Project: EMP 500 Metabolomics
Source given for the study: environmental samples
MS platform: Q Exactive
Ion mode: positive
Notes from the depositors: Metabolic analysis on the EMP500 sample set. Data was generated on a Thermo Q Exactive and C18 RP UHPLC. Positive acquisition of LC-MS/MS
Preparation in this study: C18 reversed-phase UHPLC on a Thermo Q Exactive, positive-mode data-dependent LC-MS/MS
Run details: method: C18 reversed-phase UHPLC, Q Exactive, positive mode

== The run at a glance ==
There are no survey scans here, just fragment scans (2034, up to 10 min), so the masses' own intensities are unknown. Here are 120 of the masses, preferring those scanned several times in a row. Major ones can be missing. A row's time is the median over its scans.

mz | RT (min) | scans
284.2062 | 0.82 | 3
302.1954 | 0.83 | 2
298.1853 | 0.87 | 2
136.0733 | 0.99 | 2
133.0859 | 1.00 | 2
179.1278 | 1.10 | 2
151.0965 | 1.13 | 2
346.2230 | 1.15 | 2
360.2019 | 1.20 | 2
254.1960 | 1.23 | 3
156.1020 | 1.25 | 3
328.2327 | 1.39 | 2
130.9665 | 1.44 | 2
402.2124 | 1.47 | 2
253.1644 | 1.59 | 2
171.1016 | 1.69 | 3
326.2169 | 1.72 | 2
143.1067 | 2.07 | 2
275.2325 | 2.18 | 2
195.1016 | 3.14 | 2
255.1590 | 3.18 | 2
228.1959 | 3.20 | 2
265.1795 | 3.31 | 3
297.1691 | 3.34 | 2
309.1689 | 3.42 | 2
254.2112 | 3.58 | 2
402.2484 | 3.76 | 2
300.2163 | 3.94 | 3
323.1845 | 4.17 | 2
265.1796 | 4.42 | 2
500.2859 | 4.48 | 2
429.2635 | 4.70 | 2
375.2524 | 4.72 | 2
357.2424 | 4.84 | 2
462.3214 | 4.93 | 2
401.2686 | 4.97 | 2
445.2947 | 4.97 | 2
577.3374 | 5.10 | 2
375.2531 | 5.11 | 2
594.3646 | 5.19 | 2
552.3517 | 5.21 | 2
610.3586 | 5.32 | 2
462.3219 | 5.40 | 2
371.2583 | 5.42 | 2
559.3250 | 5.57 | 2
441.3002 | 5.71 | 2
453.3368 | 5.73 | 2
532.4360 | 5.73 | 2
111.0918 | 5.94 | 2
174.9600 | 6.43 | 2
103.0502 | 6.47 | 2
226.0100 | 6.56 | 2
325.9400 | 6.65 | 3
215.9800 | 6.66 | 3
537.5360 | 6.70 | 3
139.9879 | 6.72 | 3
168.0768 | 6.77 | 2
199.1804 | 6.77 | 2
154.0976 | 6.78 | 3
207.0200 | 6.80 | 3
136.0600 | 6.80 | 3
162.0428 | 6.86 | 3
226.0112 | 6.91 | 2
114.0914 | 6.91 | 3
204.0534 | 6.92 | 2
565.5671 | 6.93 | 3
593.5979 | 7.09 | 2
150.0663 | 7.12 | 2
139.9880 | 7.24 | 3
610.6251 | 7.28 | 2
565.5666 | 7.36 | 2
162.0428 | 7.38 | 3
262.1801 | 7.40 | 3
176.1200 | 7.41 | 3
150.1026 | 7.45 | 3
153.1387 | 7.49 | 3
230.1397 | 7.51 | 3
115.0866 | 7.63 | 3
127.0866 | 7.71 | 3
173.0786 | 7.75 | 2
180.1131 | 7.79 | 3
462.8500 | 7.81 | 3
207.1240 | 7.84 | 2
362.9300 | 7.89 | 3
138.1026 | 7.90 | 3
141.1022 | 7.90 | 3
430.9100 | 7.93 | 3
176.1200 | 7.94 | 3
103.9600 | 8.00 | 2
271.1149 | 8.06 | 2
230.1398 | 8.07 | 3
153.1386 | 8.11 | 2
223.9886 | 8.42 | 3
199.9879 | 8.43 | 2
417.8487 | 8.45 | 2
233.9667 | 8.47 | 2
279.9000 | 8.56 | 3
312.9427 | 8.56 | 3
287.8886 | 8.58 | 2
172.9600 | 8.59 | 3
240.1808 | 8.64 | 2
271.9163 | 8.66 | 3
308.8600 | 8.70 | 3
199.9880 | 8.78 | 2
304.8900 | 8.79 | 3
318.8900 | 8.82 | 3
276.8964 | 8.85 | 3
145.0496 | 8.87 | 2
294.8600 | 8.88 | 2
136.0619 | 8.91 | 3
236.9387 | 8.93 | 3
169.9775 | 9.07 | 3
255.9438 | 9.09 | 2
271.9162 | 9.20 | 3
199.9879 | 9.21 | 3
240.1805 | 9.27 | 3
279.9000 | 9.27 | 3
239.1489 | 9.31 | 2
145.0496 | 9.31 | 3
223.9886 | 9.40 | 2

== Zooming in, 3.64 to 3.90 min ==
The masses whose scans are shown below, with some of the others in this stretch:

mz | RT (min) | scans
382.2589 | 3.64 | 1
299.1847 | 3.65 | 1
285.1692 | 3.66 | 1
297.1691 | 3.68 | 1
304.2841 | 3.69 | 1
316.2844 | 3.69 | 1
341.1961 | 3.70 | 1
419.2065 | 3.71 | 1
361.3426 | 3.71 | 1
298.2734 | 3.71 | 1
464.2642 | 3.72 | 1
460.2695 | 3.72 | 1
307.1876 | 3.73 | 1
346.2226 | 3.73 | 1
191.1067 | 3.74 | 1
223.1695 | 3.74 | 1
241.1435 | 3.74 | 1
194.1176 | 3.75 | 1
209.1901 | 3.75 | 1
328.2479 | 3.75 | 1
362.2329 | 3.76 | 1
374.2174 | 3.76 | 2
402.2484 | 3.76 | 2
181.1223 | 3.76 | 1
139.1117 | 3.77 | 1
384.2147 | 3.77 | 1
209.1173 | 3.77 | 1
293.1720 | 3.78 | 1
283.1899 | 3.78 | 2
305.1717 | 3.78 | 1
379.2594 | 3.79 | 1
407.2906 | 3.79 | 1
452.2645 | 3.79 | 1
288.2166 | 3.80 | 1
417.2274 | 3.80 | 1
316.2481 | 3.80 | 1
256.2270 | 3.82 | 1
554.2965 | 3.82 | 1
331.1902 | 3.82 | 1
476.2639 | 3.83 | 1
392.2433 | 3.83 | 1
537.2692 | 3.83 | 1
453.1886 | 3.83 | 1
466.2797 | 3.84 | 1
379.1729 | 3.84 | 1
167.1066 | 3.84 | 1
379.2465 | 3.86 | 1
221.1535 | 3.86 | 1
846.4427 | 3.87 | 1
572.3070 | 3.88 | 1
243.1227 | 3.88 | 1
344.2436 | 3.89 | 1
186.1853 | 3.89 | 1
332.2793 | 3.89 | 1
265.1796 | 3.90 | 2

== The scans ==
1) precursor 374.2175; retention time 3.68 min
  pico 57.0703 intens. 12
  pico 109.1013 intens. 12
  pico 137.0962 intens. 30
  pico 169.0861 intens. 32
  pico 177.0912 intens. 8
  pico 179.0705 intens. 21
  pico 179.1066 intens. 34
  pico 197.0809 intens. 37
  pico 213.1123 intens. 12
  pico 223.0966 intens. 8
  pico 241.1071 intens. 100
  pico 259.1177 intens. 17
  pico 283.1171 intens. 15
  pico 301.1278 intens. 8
Ion C18H32NO7+, likely [M+NH4]+ of C18H28O7; structure open. Confidence 0.99.
Annotated peaks:
  57.0703 = C4H9+
  109.1013 = C8H13+
  137.0962 = C9H13O+
  169.0861 = C9H13O3+
  177.0912 = C11H13O2+
  179.0705 = C10H11O3+
  179.1066 = C11H15O2+
  197.0809 = C10H13O4+
  213.1123 = C11H17O4+
  241.1071 = C12H17O5+
  259.1177 = C12H19O6+
  301.1278 = C14H21O7+ (C4H11N lost)

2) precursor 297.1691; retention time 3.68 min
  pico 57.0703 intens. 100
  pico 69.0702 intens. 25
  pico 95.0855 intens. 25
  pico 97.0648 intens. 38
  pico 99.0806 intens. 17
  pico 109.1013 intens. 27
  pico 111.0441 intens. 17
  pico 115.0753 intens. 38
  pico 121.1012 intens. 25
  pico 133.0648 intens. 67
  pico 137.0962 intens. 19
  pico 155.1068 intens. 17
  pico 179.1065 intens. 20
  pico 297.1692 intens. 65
Ion formula probably C16H25O5+. Confidence 0.57.
Annotated peaks:
  57.0703 = C4H9+
  69.0702 = C5H9+
  95.0855 = C7H11+
  97.0648 = C6H9O+
  99.0806 = C6H11O+
  109.1013 = C8H13+
  111.0441 = C6H7O2+
  115.0753 = C6H11O2+
  121.1012 = C9H13+
  133.0648 = C9H9O+
  137.0962 = C9H13O+
  155.1068 = C9H15O2+
  179.1065 = C11H15O2+
  297.1692 = C16H25O5+ (precursor)

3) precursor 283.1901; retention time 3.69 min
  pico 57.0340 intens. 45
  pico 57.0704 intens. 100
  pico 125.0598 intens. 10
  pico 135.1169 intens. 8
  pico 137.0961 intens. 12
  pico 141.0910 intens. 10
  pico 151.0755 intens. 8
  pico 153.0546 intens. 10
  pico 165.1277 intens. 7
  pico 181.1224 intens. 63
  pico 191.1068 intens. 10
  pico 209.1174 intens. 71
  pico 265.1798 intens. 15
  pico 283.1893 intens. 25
Composition C16H27O4+; not identified further. Confidence 1.00.
Annotated peaks:
  57.0340 = C3H5O+
  57.0704 = C4H9+
  125.0598 = C7H9O2+
  135.1169 = C10H15+
  137.0961 = C9H13O+
  141.0910 = C8H13O2+
  151.0755 = C9H11O2+
  153.0546 = C8H9O3+
  165.1277 = C11H17O+
  181.1224 = C11H17O2+
  209.1174 = C12H17O3+ (C4H10O lost)
  265.1798 = C16H25O3+ (H2O lost)
  283.1893 = C16H27O4+ (precursor)

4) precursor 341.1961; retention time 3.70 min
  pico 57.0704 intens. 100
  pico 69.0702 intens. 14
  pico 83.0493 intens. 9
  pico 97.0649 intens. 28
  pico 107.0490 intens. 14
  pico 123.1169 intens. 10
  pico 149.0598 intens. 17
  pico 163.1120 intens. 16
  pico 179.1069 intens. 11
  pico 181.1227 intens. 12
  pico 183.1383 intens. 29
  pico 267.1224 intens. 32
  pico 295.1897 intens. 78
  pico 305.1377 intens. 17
Composition C18H29O6+; not identified further. Confidence 0.96.
Annotated peaks:
  57.0704 = C4H9+
  69.0702 = C5H9+
  83.0493 = C5H7O+
  97.0649 = C6H9O+
  107.0490 = C7H7O+
  123.1169 = C9H15+
  149.0598 = C9H9O2+
  163.1120 = C11H15O+
  179.1069 = C11H15O2+
  181.1227 = C11H17O2+
  183.1383 = C11H19O2+
  267.1224 = C14H19O5+ (C4H10O lost)
  295.1897 = C17H27O4+ (CH2O2 lost)

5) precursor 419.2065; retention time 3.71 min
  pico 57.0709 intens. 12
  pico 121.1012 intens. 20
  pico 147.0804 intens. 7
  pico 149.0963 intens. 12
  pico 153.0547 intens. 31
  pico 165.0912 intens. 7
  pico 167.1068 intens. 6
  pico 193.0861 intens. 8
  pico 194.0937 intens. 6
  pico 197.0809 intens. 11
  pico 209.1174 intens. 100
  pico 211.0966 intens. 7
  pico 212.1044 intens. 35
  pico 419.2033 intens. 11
Composition C23H31O7+; not identified further. Confidence 0.94.
Annotated peaks:
  57.0709 = C4H9+
  121.1012 = C9H13+
  147.0804 = C10H11O+
  149.0963 = C10H13O+
  153.0547 = C8H9O3+
  165.0912 = C10H13O2+
  167.1068 = C10H15O2+
  193.0861 = C11H13O3+
  197.0809 = C10H13O4+
  209.1174 = C12H17O3+
  211.0966 = C11H15O4+
  212.1044 = C11H16O4+•
  419.2033 = C23H31O7+ (precursor)

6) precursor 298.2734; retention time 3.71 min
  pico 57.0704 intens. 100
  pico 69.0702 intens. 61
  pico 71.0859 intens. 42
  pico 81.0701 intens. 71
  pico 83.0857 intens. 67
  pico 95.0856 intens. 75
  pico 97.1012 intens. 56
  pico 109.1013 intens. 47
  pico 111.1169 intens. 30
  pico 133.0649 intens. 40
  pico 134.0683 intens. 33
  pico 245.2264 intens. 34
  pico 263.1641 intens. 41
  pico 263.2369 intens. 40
Composition C18H36NO2+; not identified further. Confidence 1.00.
Annotated peaks:
  57.0704 = C4H9+
  69.0702 = C5H9+
  71.0859 = C5H11+
  81.0701 = C6H9+
  83.0857 = C6H11+
  95.0856 = C7H11+
  97.1012 = C7H13+
  109.1013 = C8H13+
  111.1169 = C8H15+
  245.2264 = C18H29+ (2 H2O + NH3 lost)
  263.2369 = C18H31O+ (H2O + NH3 lost)

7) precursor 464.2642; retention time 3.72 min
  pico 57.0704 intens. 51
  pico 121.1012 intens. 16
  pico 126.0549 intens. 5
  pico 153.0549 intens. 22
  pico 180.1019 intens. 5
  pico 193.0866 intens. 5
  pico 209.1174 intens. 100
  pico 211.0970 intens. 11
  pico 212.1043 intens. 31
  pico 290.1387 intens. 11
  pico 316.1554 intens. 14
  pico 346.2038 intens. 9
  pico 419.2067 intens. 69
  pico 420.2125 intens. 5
Ion formula probably C25H38NO7+. Confidence 0.72.
Annotated peaks:
  57.0704 = C4H9+
  121.1012 = C9H13+
  126.0549 = C6H8NO2+
  153.0549 = C8H9O3+
  180.1019 = C10H14NO2+
  193.0866 = C11H13O3+
  209.1174 = C12H17O3+
  211.0970 = C11H15O4+
  212.1043 = C11H16O4+•
  290.1387 = C16H20NO4+
  316.1554 = C18H22NO4+
  346.2038 = C20H28NO4+
  419.2067 = C23H31O7+ (C2H7N lost)

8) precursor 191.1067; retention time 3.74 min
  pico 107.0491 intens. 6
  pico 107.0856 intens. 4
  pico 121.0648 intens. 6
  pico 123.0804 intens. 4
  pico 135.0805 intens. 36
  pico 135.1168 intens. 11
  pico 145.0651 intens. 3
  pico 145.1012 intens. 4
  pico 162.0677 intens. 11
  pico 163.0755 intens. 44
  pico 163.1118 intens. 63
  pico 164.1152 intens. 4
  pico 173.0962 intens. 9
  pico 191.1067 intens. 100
Composition C12H15O2+; not identified further. Confidence 1.00.
Annotated peaks:
  107.0491 = C7H7O+ (C5H8O lost)
  107.0856 = C8H11+ (C4H4O2 lost)
  121.0648 = C8H9O+ (C4H6O lost)
  123.0804 = C8H11O+ (C4H4O lost)
  135.0805 = C9H11O+ (C3H4O lost)
  135.1168 = C10H15+ (C2O2 lost)
  145.0651 = C10H9O+ (C2H6O lost)
  145.1012 = C11H13+ (CH2O2 lost)
  162.0677 = C10H10O2+•
  163.0755 = C10H11O2+ (C2H4 lost)
  163.1118 = C11H15O+ (CO lost)
  173.0962 = C12H13O+ (H2O lost)
  191.1067 = C12H15O2+ (precursor)

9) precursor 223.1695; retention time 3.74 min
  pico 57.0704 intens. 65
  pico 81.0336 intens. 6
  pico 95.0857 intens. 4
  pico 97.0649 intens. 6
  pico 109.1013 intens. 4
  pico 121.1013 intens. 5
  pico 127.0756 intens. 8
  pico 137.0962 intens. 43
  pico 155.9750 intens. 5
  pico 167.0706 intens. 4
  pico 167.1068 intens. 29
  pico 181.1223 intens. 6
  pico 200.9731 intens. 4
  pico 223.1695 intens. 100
Ion C14H23O2+, likely [M+H]+ of C14H22O2; structure open. Confidence 0.91.
Annotated peaks:
  57.0704 = C4H9+
  81.0336 = C5H5O+
  95.0857 = C7H11+
  97.0649 = C6H9O+
  109.1013 = C8H13+
  121.1013 = C9H13+
  127.0756 = C7H11O2+ (C7H12 lost)
  137.0962 = C9H13O+ (C5H10O lost)
  167.1068 = C10H15O2+ (C4H8 lost)
  181.1223 = C11H17O2+ (C3H6 lost)
  223.1695 = C14H23O2+ (precursor)

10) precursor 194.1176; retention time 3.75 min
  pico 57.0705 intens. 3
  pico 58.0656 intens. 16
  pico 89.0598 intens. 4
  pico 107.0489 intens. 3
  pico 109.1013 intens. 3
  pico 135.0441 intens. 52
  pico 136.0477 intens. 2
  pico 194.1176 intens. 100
Ion C11H16NO2+, likely [M]+ of C11H16NO2; structure open. Confidence 0.86.
Annotated peaks:
  57.0705 = C4H9+
  58.0656 = C3H8N+
  107.0489 = C7H7O+ (C4H9NO lost)
  109.1013 = C8H13+ (C3H3NO2 lost)
  135.0441 = C8H7O2+ (C3H9N lost)
  194.1176 = C11H16NO2+ (precursor)
Possible structures for C11H16NO2 [M]+ (probability):
  (4-carboxyphenyl)methyl-trimethylazanium, C[N+](C)(C)Cc1ccc(C(=O)O)cc1: 57%
  (3-carboxyphenyl)methyl-trimethylazanium, C[N+](C)(C)Cc1cccc(C(=O)O)c1: 6%
  other: 37%

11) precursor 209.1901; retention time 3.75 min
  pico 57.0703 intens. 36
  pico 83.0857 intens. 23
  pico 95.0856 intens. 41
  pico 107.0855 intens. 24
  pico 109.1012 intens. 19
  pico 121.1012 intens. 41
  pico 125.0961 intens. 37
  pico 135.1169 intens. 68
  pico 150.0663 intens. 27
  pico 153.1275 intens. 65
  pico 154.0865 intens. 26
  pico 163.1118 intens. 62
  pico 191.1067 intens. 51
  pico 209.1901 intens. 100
Composition C14H25O+; not identified further. Confidence 1.00.
Annotated peaks:
  57.0703 = C4H9+
  83.0857 = C6H11+
  95.0856 = C7H11+
  107.0855 = C8H11+
  109.1012 = C8H13+
  121.1012 = C9H13+ (C5H12O lost)
  125.0961 = C8H13O+ (C6H12 lost)
  135.1169 = C10H15+ (C4H10O lost)
  153.1275 = C10H17O+ (C4H8 lost)
  209.1901 = C14H25O+ (precursor)
Possible structures for C14H26O2 [M+H-H2O]+ (probability):
  2,4,7,9-Tetramethyl-5-decyne-4,7-diol, CC(C)CC(C)(O)C#CC(C)(O)CC(C)C: 21%
  other: 79%

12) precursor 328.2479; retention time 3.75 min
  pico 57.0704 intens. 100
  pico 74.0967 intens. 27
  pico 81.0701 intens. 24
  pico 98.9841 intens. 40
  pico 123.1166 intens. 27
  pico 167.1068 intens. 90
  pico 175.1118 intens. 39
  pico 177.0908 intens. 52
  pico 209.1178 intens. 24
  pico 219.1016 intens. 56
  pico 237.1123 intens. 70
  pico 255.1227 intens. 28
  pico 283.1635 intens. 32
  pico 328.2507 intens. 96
Composition C18H34NO4+; not identified further. Confidence 0.99.
Annotated peaks:
  57.0704 = C4H9+
  81.0701 = C6H9+
  123.1166 = C9H15+
  167.1068 = C10H15O2+
  175.1118 = C12H15O+
  177.0908 = C11H13O2+
  328.2507 = C18H34NO4+ (precursor)

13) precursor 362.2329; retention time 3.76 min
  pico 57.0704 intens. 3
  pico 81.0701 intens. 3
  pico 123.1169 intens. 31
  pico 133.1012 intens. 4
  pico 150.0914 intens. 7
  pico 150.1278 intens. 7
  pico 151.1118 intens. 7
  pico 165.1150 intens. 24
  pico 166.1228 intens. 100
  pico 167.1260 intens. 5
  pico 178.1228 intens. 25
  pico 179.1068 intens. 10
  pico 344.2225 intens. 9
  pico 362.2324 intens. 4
Ion C21H32NO4+, likely [M+H]+ of C21H31NO4; structure open. Confidence 0.93.
Annotated peaks:
  123.1169 = C9H15+
  133.1012 = C10H13+
  150.0914 = C9H12NO+
  150.1278 = C10H16N+
  151.1118 = C10H15O+
  165.1150 = C10H15NO+•
  166.1228 = C10H16NO+
  178.1228 = C11H16NO+
  179.1068 = C11H15O2+
  344.2225 = C21H30NO3+ (H2O lost)
  362.2324 = C21H32NO4+ (precursor)

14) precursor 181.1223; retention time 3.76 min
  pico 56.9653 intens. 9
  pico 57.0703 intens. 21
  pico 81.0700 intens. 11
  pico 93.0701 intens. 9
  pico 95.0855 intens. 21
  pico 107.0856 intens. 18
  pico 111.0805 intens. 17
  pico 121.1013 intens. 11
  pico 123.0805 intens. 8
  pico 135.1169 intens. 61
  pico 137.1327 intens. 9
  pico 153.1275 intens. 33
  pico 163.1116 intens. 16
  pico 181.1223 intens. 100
Composition C11H17O2+; not identified further. Confidence 1.00.
Annotated peaks:
  57.0703 = C4H9+
  81.0700 = C6H9+
  93.0701 = C7H9+ (C4H8O2 lost)
  95.0855 = C7H11+ (C4H6O2 lost)
  107.0856 = C8H11+ (C3H6O2 lost)
  111.0805 = C7H11O+ (C4H6O lost)
  121.1013 = C9H13+ (C2H4O2 lost)
  123.0805 = C8H11O+ (C3H6O lost)
  135.1169 = C10H15+ (CH2O2 lost)
  137.1327 = C10H17+ (CO2 lost)
  153.1275 = C10H17O+ (CO lost)
  163.1116 = C11H15O+ (H2O lost)
  181.1223 = C11H17O2+ (precursor)

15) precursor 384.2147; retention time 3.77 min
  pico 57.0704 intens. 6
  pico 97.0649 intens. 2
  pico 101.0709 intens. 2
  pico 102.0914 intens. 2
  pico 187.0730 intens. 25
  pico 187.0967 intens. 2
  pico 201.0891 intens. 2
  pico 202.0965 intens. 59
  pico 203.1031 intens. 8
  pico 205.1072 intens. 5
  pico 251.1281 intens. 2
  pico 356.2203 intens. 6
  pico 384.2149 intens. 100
Appears at about the same time as scan 13, and the two masses fit one molecule, C21H31NO4, as [M+H]+ there and [M+Na]+ here. Without that clue: Ion formula probably C23H30NO4+. This scan alone may not settle the call.

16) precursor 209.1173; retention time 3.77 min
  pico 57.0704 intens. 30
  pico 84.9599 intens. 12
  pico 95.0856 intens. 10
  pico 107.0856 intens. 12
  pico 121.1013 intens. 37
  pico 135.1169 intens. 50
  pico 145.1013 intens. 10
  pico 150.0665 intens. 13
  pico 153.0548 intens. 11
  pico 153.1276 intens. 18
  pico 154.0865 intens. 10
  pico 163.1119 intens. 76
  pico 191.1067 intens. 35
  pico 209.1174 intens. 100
Composition C12H17O3+; not identified further. Confidence 1.00.
Annotated peaks:
  57.0704 = C4H9+
  95.0856 = C7H11+
  107.0856 = C8H11+
  121.1013 = C9H13+ (C3H4O3 lost)
  135.1169 = C10H15+ (C2H2O3 lost)
  145.1013 = C11H13+ (CH2O2 + H2O lost)
  153.0548 = C8H9O3+ (C4H8 lost)
  153.1276 = C10H17O+ (C2O2 lost)
  163.1119 = C11H15O+ (CH2O2 lost)
  191.1067 = C12H15O2+ (H2O lost)
  209.1174 = C12H17O3+ (precursor)

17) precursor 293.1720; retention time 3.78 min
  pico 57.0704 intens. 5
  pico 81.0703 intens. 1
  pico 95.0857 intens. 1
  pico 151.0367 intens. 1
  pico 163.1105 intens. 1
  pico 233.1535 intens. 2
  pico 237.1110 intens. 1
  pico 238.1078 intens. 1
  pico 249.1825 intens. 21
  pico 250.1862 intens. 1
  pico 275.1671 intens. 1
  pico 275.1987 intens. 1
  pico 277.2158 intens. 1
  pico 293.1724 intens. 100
Ion C15H26NaO4+, likely [M+Na]+ of C15H26O4; structure open. Confidence 0.97.
Annotated peaks:
  57.0704 = C4H9+
  81.0703 = C6H9+
  95.0857 = C7H11+
  163.1105 = C9H16NaO+
  233.1535 = C15H21O2+
  237.1110 = C11H18NaO4+ (C4H8 lost)
  249.1825 = C14H26NaO2+ (CO2 lost)
  293.1724 = C15H26NaO4+ (precursor)

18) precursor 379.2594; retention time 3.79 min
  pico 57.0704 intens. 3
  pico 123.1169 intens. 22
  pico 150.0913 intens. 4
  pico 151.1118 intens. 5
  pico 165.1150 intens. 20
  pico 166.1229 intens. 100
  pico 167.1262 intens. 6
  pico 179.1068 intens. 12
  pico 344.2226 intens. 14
Comes out with scan 13, and together they fit one molecule, C21H31NO4, as [M+H]+ there and [M+NH4]+ here. The ion is then C21H35N2O4+.
Annotated peaks:
  123.1169 = C9H15+
  151.1118 = C10H15O+
  165.1150 = C10H15NO+•
  166.1229 = C10H16NO+
  179.1068 = C11H15O2+
  344.2226 = C21H30NO3+ (H2O + NH3 lost)

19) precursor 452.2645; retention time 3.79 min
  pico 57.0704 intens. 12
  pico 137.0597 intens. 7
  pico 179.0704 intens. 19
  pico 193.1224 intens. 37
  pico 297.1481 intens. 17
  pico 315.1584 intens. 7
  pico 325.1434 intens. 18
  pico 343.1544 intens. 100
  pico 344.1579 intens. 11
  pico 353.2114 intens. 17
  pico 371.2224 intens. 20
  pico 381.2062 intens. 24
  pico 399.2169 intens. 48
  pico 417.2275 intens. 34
Ion C24H38NO7+, likely [M+NH4]+ of C24H34O7; structure open. Confidence 0.96.
Annotated peaks:
  57.0704 = C4H9+
  137.0597 = C8H9O2+
  179.0704 = C10H11O3+
  193.1224 = C12H17O2+
  353.2114 = C23H29O3+
  371.2224 = C23H31O4+
  381.2062 = C24H29O4+
  399.2169 = C24H31O5+ (2 H2O + NH3 lost)
  417.2275 = C24H33O6+ (H2O + NH3 lost)

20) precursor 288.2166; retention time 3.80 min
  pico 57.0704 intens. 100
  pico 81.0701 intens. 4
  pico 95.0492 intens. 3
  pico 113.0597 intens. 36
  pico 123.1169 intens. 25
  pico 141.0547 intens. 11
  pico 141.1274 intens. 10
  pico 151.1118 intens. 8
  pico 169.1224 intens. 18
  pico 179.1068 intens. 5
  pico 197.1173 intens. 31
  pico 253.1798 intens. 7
Appears at about the same time as scan 17, and together they fit one molecule, C15H26O4, as [M+Na]+ there and [M+NH4]+ here. So this ion is probably C15H30NO4+.
Annotated peaks:
  57.0704 = C4H9+
  81.0701 = C6H9+
  113.0597 = C6H9O2+
  123.1169 = C9H15+
  141.0547 = C7H9O3+
  141.1274 = C9H17O+
  151.1118 = C10H15O+
  169.1224 = C10H17O2+
  253.1798 = C15H25O3+ (H2O + NH3 lost)

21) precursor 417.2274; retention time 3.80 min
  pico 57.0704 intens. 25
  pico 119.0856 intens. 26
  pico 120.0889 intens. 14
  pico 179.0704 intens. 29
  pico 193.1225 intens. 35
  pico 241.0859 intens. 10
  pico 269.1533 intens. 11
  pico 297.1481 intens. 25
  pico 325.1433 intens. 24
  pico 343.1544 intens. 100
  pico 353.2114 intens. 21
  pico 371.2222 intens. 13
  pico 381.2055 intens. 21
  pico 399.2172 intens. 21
Comes out with scan 19, and together they fit one molecule, C24H34O7, as [M+NH4]+ there and [M+H-H2O]+ here. So this ion is probably C24H33O6+.
Annotated peaks:
  57.0704 = C4H9+
  119.0856 = C9H11+
  179.0704 = C10H11O3+
  193.1225 = C12H17O2+
  241.0859 = C15H13O3+
  269.1533 = C18H21O2+
  297.1481 = C19H21O3+
  343.1544 = C20H23O5+ (C4H10O lost)
  353.2114 = C23H29O3+ (CH2O2 + H2O lost)
  371.2222 = C23H31O4+ (CH2O2 lost)
  381.2055 = C24H29O4+ (2 H2O lost)
  399.2172 = C24H31O5+ (H2O lost)

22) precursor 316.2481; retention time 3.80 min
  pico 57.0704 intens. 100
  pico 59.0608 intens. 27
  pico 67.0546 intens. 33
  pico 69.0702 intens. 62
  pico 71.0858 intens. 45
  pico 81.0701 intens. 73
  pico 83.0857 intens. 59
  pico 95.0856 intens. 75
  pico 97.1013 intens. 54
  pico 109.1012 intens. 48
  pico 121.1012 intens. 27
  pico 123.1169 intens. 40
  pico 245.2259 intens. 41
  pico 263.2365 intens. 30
Ion formula probably C17H34NO4+. Confidence 0.65.
Annotated peaks:
  57.0704 = C4H9+
  67.0546 = C5H7+
  69.0702 = C5H9+
  71.0858 = C5H11+
  81.0701 = C6H9+
  83.0857 = C6H11+
  95.0856 = C7H11+
  97.1013 = C7H13+
  109.1012 = C8H13+
  121.1012 = C9H13+
  123.1169 = C9H15+

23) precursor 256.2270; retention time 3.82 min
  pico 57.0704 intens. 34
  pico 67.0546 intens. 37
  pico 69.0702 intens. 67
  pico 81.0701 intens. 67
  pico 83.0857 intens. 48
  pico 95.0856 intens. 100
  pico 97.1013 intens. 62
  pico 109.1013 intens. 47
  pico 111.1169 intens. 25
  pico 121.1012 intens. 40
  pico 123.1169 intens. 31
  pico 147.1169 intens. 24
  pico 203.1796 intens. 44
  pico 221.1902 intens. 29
Composition C15H30NO2+; not identified further. Confidence 1.00.
Annotated peaks:
  57.0704 = C4H9+
  67.0546 = C5H7+
  69.0702 = C5H9+
  81.0701 = C6H9+
  83.0857 = C6H11+
  95.0856 = C7H11+
  97.1013 = C7H13+
  109.1013 = C8H13+
  111.1169 = C8H15+
  121.1012 = C9H13+
  123.1169 = C9H15+
  203.1796 = C15H23+ (2 H2O + NH3 lost)
  221.1902 = C15H25O+ (H2O + NH3 lost)

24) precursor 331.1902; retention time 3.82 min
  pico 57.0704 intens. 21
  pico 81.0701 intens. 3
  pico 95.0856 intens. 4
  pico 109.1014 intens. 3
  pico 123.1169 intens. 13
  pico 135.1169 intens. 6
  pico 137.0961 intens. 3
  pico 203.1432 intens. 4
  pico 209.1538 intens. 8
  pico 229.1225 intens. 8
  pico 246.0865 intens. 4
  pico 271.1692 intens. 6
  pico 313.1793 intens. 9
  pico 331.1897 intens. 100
Composition C20H27O4+; not identified further. Confidence 1.00.
Annotated peaks:
  57.0704 = C4H9+
  81.0701 = C6H9+
  95.0856 = C7H11+
  109.1014 = C8H13+
  123.1169 = C9H15+
  135.1169 = C10H15+
  137.0961 = C9H13O+
  203.1432 = C14H19O+
  209.1538 = C13H21O2+
  229.1225 = C15H17O2+
  271.1692 = C18H23O2+ (C2H4O2 lost)
  313.1793 = C20H25O3+ (H2O lost)
  331.1897 = C20H27O4+ (precursor)

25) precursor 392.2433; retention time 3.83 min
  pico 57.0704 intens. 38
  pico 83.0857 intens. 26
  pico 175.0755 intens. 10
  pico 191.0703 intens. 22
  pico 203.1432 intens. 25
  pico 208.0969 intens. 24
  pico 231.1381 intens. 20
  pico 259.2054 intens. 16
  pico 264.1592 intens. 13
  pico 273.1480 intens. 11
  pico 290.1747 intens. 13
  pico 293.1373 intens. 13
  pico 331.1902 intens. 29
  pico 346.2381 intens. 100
Composition C22H34NO5+; not identified further. Confidence 1.00.
Annotated peaks:
  57.0704 = C4H9+
  83.0857 = C6H11+
  175.0755 = C11H11O2+
  191.0703 = C11H11O3+
  203.1432 = C14H19O+
  208.0969 = C11H14NO3+
  231.1381 = C15H19O2+
  259.2054 = C18H27O+
  264.1592 = C15H22NO3+
  273.1480 = C17H21O3+
  290.1747 = C17H24NO3+
  293.1373 = C16H21O5+ (C6H13N lost)
  331.1902 = C20H27O4+ (C2H7NO lost)
  346.2381 = C21H32NO3+ (CH2O2 lost)

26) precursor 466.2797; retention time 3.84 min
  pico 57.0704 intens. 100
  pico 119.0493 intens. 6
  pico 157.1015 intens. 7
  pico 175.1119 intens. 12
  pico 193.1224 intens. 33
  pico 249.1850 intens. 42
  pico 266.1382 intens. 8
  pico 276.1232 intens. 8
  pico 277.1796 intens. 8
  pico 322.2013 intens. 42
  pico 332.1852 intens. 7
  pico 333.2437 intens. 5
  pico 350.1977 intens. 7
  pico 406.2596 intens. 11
Ion formula probably C25H40NO7+. Confidence 0.81.
Annotated peaks:
  57.0704 = C4H9+
  119.0493 = C8H7O+
  157.1015 = C12H13+
  175.1119 = C12H15O+
  193.1224 = C12H17O2+
  249.1850 = C16H25O2+
  266.1382 = C14H20NO4+
  276.1232 = C15H18NO4+
  277.1796 = C17H25O3+
  322.2013 = C18H28NO4+
  332.1852 = C19H26NO4+
  333.2437 = C21H33O3+
  350.1977 = C19H28NO5+
  406.2596 = C23H36NO5+ (C2H4O2 lost)

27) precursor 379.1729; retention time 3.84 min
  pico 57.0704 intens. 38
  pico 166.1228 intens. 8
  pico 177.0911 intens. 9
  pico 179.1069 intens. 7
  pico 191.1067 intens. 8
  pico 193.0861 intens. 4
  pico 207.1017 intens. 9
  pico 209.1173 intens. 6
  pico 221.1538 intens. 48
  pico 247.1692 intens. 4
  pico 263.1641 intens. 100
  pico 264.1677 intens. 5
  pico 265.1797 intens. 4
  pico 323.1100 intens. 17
Appears at about the same time as scan 1, and together they fit one molecule, C18H28O7, as [M+NH4]+ there and [M+Na]+ here. So this ion is probably C18H28NaO7+.
Annotated peaks:
  57.0704 = C4H9+
  177.0911 = C11H13O2+
  179.1069 = C11H15O2+
  191.1067 = C12H15O2+
  207.1017 = C12H15O3+
  209.1173 = C12H17O3+
  221.1538 = C14H21O2+
  263.1641 = C16H23O3+
  265.1797 = C16H25O3+
  323.1100 = C14H20NaO7+ (C4H8 lost)

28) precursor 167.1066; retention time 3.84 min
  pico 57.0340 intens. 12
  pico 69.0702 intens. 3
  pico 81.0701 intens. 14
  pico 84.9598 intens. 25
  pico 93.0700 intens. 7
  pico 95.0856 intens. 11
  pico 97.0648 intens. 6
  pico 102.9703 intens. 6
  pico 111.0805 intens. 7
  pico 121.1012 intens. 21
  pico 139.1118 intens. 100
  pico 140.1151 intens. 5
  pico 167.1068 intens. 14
Composition C10H15O2+; not identified further. Confidence 0.97.
Annotated peaks:
  57.0340 = C3H5O+
  81.0701 = C6H9+ (C4H6O2 lost)
  93.0700 = C7H9+ (C3H6O2 lost)
  95.0856 = C7H11+ (C3H4O2 lost)
  97.0648 = C6H9O+ (C4H6O lost)
  111.0805 = C7H11O+ (C3H4O lost)
  121.1012 = C9H13+ (CH2O2 lost)
  139.1118 = C9H15O+ (CO lost)
  167.1068 = C10H15O2+ (precursor)

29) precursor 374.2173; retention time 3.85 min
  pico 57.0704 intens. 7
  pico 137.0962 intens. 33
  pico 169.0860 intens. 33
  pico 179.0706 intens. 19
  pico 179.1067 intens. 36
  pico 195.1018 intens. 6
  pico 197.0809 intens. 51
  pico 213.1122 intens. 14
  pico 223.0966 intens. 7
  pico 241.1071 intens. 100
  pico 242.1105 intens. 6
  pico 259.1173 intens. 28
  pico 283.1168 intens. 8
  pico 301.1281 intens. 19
Ion C18H32NO7+, likely [M+NH4]+ of C18H28O7; structure open. Confidence 1.00.
Annotated peaks:
  57.0704 = C4H9+
  137.0962 = C9H13O+
  169.0860 = C9H13O3+
  179.0706 = C10H11O3+
  179.1067 = C11H15O2+
  195.1018 = C11H15O3+
  197.0809 = C10H13O4+
  213.1122 = C11H17O4+
  241.1071 = C12H17O5+
  259.1173 = C12H19O6+
  301.1281 = C14H21O7+ (C4H11N lost)

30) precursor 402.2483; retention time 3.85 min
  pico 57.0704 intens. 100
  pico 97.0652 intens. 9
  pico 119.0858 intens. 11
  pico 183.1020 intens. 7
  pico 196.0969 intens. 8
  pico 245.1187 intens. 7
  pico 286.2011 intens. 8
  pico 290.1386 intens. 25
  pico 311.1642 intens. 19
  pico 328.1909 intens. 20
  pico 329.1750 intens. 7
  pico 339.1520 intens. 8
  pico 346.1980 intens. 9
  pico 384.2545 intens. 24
Ion formula probably C20H36NO7+. The call may need more than this one scan. Confidence 0.66.
Annotated peaks:
  57.0704 = C4H9+
  97.0652 = C6H9O+
  119.0858 = C9H11+
  183.1020 = C10H15O3+
  196.0969 = C10H14NO3+
  286.2011 = C15H28NO4+

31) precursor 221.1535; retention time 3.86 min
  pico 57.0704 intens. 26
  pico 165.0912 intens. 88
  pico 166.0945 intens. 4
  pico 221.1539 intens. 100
Ion C14H21O2+, likely [M+H]+ of C14H20O2; structure open. Confidence 0.93.
Annotated peaks:
  57.0704 = C4H9+
  165.0912 = C10H13O2+ (C4H8 lost)
  221.1539 = C14H21O2+ (precursor)
Possible structures for C14H20O2 [M+H]+ (probability):
  2,6-Di-tert-butyl-1,4-benzoquinone, CC(C)(C)C1=CC(=O)C=C(C(C)(C)C)C1=O: 16%
  1-(3-tert-butyl-4-hydroxy-5-methylphenyl)propan-2-one, CC(=O)Cc1cc(C)c(O)c(C(C)(C)C)c1: 7%
  CC(C)(C)C1=CC(=O)C(C(C)(C)C)=CC1=O: 4%
  2,2,5,7,8-Pentamethyl-6-chromanol, Cc1c(C)c2c(c(C)c1O)CCC(C)(C)O2: 4%
  other: 69%

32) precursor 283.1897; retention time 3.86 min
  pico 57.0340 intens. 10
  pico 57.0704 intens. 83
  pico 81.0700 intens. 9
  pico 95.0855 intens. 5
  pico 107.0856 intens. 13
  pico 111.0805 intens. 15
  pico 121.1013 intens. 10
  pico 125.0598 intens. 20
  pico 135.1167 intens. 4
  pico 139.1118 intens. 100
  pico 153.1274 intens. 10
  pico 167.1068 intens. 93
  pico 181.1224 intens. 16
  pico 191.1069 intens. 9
Ion C16H27O4+, likely [M+H]+ of C16H26O4; structure open. Confidence 0.85.
Annotated peaks:
  57.0340 = C3H5O+
  57.0704 = C4H9+
  81.0700 = C6H9+
  95.0855 = C7H11+
  107.0856 = C8H11+
  111.0805 = C7H11O+
  121.1013 = C9H13+
  125.0598 = C7H9O2+
  135.1167 = C10H15+
  139.1118 = C9H15O+
  153.1274 = C10H17O+
  167.1068 = C10H15O2+
  181.1224 = C11H17O2+

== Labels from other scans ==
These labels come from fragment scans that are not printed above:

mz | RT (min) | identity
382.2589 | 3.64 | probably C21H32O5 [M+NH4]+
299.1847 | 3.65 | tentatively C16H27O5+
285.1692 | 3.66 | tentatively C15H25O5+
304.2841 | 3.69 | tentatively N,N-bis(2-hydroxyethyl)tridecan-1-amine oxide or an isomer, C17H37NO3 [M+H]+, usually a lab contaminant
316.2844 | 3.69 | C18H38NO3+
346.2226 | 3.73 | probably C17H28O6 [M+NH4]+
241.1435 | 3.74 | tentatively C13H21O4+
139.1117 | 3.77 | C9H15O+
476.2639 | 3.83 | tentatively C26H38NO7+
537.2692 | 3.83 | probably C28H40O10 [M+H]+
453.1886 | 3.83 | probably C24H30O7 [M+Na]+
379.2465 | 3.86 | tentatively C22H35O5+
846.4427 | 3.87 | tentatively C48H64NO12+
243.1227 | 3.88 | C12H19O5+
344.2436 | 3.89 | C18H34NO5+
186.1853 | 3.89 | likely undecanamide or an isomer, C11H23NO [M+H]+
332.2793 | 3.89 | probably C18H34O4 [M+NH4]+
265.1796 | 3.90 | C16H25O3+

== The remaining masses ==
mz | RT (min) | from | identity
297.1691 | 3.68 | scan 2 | tentatively C16H25O5+
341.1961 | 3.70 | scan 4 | C18H29O6+
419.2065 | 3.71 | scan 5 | C23H31O7+
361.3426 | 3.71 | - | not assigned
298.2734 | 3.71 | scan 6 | C18H36NO2+
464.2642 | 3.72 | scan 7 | tentatively C25H38NO7+
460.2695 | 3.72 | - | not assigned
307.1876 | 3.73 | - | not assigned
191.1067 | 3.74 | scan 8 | C12H15O2+
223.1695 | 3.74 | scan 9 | probably C14H22O2 [M+H]+
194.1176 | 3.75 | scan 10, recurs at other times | probably C11H16NO2 [M]+ (perhaps background, or a peak's tail)
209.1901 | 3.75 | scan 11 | C14H25O+
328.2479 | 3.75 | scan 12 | C18H34NO4+
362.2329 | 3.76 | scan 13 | probably C21H31NO4 [M+H]+
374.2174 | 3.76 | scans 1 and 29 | probably C18H28O7 [M+NH4]+
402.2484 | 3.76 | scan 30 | tentatively C20H36NO7+
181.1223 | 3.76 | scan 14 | C11H17O2+
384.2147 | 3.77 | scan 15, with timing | tentatively C23H30NO4+, though it may just be [M+Na]+ of the molecule that gives 362.2329 (C21H31NO4)
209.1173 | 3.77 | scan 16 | C12H17O3+
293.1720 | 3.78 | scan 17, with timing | probably [M+Na]+ of the molecule that gives 288.2166 (C15H26O4)
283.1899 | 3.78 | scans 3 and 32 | probably C16H26O4 [M+H]+
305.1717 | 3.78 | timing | probably [M+Na]+ of the molecule that gives 283.1899 (C16H26O4)
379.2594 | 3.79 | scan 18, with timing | probably [M+NH4]+ of the molecule that gives 362.2329 (C21H31NO4)
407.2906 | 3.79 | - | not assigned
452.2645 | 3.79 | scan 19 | probably C24H34O7 [M+NH4]+
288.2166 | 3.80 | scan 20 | probably C15H26O4 [M+NH4]+
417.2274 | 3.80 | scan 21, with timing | probably [M+H-H2O]+ of the molecule that gives 452.2645 (C24H34O7)
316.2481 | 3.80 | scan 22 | tentatively C17H34NO4+
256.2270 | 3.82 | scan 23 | C15H30NO2+
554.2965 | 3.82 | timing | probably [M+NH4]+ of the molecule that gives 537.2692 (C28H40O10)
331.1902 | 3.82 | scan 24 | C20H27O4+
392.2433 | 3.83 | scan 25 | C22H34NO5+
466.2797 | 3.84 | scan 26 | tentatively C25H40NO7+
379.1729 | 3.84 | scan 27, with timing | probably [M+Na]+ of the molecule that gives 374.2174 (C18H28O7)
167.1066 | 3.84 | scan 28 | C10H15O2+
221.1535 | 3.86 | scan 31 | probably C14H20O2 [M+H]+
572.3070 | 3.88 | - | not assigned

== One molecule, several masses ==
- At 3.76 min, 2 masses probably come from one molecule, C21H31NO4: 362.2329 [M+H]+ and 379.2594 [M+NH4]+.
- At 3.76 min, 2 masses probably come from one molecule, C18H28O7: 374.2174 [M+NH4]+ and 379.1729 [M+Na]+.
- At 3.78 min, 2 masses probably come from one molecule, C16H26O4: 283.1899 [M+H]+ and 305.1717 [M+Na]+.
- At 3.79 min, 2 masses probably come from one molecule, C24H34O7: 452.2645 [M+NH4]+ and 417.2274 [M+H-H2O]+.
- At 3.80 min, 2 masses probably come from one molecule, C15H26O4: 288.2166 [M+NH4]+ and 293.1720 [M+Na]+.
- At 3.83 min, 2 masses probably come from one molecule, C28H40O10: 537.2692 [M+H]+ and 554.2965 [M+NH4]+.